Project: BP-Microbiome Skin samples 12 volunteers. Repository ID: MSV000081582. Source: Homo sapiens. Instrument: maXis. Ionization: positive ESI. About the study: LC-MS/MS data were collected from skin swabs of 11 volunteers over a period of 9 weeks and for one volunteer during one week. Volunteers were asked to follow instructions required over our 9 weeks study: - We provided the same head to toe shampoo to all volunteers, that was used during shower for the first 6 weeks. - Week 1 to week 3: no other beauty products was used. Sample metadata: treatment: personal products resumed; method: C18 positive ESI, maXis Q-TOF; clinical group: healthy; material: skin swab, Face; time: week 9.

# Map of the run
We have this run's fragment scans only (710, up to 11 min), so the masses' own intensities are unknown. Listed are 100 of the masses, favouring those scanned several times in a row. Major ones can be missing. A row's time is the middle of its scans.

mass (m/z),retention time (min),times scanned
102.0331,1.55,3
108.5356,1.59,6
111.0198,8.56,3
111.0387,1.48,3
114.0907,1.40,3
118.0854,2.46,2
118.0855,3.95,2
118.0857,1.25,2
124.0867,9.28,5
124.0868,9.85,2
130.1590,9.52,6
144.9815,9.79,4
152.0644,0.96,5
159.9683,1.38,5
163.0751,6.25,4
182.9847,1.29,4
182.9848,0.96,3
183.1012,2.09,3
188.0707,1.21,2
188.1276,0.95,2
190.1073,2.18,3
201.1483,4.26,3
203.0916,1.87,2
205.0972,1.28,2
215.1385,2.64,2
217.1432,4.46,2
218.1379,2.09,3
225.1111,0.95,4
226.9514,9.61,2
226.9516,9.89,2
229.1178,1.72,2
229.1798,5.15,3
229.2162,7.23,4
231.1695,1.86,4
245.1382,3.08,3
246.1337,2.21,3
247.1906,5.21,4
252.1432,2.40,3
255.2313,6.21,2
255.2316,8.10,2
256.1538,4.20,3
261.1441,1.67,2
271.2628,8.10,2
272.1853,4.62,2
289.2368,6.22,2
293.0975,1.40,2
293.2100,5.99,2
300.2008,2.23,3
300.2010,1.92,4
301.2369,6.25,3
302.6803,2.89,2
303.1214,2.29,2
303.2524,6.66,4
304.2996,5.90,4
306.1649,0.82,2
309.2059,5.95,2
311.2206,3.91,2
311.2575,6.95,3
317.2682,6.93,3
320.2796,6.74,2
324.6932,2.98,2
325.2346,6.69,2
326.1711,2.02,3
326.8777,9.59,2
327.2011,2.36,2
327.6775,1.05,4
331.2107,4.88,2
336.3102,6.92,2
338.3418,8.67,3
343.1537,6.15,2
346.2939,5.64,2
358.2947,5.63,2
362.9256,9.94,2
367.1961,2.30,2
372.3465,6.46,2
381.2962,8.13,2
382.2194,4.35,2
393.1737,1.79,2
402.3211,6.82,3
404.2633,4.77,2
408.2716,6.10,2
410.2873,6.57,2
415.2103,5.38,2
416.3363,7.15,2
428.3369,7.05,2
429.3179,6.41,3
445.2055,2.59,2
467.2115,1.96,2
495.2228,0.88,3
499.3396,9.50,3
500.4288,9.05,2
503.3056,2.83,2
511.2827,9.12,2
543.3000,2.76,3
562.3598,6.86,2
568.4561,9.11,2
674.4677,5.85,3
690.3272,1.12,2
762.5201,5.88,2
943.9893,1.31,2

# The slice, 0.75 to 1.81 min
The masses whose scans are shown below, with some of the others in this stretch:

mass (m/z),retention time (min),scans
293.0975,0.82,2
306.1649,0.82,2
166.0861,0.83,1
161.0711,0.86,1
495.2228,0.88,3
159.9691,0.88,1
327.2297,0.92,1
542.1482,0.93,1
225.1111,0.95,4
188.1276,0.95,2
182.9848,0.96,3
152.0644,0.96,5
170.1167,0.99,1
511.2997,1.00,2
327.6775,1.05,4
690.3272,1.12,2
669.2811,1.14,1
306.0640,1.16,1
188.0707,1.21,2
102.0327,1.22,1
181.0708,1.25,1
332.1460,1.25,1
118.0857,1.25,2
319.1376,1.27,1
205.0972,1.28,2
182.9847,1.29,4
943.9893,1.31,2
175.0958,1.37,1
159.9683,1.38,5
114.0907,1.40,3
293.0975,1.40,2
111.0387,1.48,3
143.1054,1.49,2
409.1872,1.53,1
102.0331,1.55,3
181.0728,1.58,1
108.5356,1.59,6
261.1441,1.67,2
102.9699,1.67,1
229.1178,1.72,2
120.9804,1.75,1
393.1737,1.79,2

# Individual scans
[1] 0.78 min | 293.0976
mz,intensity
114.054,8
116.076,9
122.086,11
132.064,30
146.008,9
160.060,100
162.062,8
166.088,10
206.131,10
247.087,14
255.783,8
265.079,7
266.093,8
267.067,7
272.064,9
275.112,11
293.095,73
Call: Likely EDTA, O=C(O)CN(CCN(CC(=O)O)CC(=O)O)CC(=O)O (C10H16N2O8, [M+H]+). Likely class: Carboxylic acids and derivatives.
Ranked candidates for C10H16N2O8 [M+H]+: EDTA, O=C(O)CN(CCN(CC(=O)O)CC(=O)O)CC(=O)O (78%); something else (22%)
Peak assignments: 114.054: C5H8NO2+; 132.064: C5H10NO3+; 146.008: C4H4NO5+; 160.060: C6H10NO4+ (piece *CCN(CC(=O)O)CC(=O)O); 166.088: C9H12NO2+; 293.095: precursor

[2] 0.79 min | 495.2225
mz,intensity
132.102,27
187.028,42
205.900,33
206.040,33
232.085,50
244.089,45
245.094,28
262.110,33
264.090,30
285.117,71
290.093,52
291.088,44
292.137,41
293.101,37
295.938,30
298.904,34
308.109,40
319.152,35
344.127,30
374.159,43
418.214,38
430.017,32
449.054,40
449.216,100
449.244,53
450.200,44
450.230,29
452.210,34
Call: Neutral losses: CH3NO to 450.200, CH2O2 to 449.216. No formula scored well. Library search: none.

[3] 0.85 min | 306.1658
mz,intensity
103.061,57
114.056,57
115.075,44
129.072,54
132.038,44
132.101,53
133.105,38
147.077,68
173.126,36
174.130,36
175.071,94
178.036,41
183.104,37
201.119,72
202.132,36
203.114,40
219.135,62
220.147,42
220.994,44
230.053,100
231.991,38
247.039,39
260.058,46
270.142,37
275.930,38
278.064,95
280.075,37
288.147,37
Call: Small ions: 114.056 C5H8NO2+. No formula scored well. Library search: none.

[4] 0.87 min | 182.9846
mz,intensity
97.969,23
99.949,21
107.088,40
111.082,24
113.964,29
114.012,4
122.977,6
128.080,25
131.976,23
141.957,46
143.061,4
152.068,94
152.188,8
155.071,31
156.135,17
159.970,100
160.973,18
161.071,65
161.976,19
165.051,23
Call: Likely inorganic or metal-containing ion. This scan alone may not settle the call.

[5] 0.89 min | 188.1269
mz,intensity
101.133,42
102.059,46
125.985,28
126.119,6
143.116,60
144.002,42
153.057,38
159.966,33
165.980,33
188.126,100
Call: Best ion formula, uncertain: C9H18NO3+. This scan alone may not settle the call. Some main peaks are unassigned, so the spectrum may be mixed.

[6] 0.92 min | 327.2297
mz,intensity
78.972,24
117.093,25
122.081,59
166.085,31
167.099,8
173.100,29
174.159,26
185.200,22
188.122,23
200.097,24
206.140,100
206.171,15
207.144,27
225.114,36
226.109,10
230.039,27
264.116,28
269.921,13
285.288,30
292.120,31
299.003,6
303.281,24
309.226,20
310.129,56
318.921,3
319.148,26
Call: Small ions: 122.081 C4H12NO3+. No formula scored well. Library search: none.

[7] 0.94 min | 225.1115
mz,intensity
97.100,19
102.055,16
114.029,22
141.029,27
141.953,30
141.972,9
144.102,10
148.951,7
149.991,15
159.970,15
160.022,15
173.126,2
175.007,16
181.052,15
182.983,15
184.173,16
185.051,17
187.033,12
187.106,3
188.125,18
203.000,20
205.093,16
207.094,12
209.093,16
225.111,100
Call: Small ions: 102.055 C4H8NO2+, 97.100 C7H13+. No formula scored well. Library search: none.

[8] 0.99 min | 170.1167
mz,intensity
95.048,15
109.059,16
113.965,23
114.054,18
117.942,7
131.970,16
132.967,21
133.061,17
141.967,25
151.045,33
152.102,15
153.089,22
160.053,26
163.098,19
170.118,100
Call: Best ion formula, uncertain: C9H16NO2+. Another ion of the same compound would help confirm this.

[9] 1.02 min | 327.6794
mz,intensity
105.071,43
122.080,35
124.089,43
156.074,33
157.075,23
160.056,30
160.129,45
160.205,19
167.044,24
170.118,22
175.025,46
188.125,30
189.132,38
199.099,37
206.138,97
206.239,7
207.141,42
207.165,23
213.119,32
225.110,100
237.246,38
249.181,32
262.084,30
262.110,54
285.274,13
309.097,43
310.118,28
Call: Small ions: 122.080 C4H12NO3+. No formula scored well. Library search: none.

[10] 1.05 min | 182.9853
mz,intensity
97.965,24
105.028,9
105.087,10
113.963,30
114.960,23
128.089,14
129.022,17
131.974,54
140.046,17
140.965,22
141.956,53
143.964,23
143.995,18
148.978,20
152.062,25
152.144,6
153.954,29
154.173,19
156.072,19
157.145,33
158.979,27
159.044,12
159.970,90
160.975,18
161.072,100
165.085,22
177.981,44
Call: Likely inorganic or metal-containing ion. This scan alone may not settle the call.

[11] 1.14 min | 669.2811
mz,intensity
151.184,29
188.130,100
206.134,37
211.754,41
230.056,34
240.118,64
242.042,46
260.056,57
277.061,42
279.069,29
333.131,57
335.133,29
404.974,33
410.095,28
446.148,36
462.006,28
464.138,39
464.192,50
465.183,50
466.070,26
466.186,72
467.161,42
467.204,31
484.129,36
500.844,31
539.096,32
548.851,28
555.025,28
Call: Formula C36H39F3N2O7 ([M+H]+), rings plus double bonds: 17. No structure assigned.
Peak assignments: 466.070: C24H14F2NO7+

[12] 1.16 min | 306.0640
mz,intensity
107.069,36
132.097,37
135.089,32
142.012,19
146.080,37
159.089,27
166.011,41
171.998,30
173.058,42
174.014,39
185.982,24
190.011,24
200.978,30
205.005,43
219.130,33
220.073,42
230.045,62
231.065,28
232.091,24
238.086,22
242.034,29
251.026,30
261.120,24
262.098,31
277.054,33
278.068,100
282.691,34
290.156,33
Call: Neutral losses: CO to 278.068. Small ions: 146.080 C6H12NO3+, 142.012 C5H4NO4+, 107.069 C4H11O3+. Candidate ion formulas, none certain: C11H16NO7S+, score 0.10. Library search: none.

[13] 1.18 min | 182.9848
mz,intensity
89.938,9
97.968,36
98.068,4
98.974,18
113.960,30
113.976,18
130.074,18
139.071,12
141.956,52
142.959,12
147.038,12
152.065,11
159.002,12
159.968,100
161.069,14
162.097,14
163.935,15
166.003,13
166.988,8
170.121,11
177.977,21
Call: Likely inorganic or metal-containing ion. This scan alone may not settle the call.

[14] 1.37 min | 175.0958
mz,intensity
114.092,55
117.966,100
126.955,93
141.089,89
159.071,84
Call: Best ion formula, uncertain: C8H15O4+. Possibly formed in the source. Some main peaks are unassigned, so the spectrum may be mixed.

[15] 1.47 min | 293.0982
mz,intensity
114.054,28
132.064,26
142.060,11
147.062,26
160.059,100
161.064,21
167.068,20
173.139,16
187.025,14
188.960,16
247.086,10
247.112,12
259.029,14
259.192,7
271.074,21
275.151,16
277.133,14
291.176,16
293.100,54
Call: Likely EDTA, O=C(O)CN(CCN(CC(=O)O)CC(=O)O)CC(=O)O (C10H16N2O8, [M+H]+).

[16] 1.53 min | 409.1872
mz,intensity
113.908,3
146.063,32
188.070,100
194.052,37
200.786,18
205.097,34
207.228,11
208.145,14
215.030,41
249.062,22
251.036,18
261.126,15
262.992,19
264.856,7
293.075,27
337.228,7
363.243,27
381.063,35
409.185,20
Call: Best ion formula, uncertain: C22H25N4O4+. Some main peaks are unassigned, so the spectrum may be mixed.

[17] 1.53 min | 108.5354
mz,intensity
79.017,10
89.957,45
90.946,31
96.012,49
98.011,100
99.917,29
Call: Likely inorganic or metal-containing ion. This scan alone may not settle the call.

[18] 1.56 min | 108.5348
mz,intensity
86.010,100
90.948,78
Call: Likely inorganic or metal-containing ion. This scan alone may not settle the call.

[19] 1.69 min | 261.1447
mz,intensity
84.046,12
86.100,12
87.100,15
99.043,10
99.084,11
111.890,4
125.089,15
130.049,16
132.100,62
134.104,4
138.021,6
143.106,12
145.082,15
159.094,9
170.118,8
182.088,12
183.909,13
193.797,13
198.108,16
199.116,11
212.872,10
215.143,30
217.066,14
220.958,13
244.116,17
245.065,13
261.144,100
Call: Composition C11H21N2O5+; not identified further.

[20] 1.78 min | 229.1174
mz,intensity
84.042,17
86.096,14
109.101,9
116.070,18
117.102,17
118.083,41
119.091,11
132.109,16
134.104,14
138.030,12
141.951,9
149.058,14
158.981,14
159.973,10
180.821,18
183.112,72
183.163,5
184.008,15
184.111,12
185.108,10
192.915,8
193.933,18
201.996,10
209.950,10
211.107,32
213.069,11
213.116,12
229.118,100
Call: Likely formula C10H16N2O4 ([M+H]+, ion C10H17N2O4+).

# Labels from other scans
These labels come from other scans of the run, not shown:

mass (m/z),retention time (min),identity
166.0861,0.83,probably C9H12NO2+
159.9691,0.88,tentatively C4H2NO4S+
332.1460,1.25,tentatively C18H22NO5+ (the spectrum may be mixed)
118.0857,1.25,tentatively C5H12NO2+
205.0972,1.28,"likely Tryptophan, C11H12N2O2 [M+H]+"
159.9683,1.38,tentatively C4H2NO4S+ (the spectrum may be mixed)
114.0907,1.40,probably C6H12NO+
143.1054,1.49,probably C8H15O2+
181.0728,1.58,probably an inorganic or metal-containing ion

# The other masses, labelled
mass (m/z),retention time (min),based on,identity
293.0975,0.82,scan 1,"likely EDTA, C10H16N2O8 [M+H]+, usually a lab contaminant"
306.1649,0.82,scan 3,unlabelled
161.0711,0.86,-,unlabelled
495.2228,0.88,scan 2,unlabelled
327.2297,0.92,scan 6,unlabelled
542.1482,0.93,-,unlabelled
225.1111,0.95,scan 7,unlabelled
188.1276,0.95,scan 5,tentatively C9H18NO3+ (the spectrum may be mixed)
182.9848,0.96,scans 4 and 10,probably an inorganic or metal-containing ion
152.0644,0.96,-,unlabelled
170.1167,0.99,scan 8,tentatively C9H16NO2+
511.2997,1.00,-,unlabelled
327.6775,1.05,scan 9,unlabelled
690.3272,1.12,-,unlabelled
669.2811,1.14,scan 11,probably C36H39F3N2O7 [M+H]+
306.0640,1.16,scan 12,unlabelled
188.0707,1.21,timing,probably [M+H-NH3]+ of the molecule that gives 205.0972 (likely Tryptophan)
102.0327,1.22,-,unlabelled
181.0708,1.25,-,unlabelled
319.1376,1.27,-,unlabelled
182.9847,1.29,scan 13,probably an inorganic or metal-containing ion
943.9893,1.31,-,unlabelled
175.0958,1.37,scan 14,tentatively C8H15O4+ (the spectrum may be mixed)
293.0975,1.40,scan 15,"likely EDTA, C10H16N2O8 [M+H]+, usually a lab contaminant"
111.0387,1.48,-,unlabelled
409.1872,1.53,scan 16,tentatively C22H25N4O4+ (the spectrum may be mixed)
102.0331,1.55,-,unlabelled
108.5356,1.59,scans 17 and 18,probably an inorganic or metal-containing ion
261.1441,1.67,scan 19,probably C11H21N2O5+
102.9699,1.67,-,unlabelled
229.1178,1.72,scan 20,probably C10H16N2O4 [M+H]+
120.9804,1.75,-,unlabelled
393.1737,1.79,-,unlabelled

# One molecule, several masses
- At 1.28 min, 2 masses probably come from one molecule, likely Tryptophan (C11H12N2O2): 205.0972 [M+H]+ and 188.0707 [M+H-NH3]+.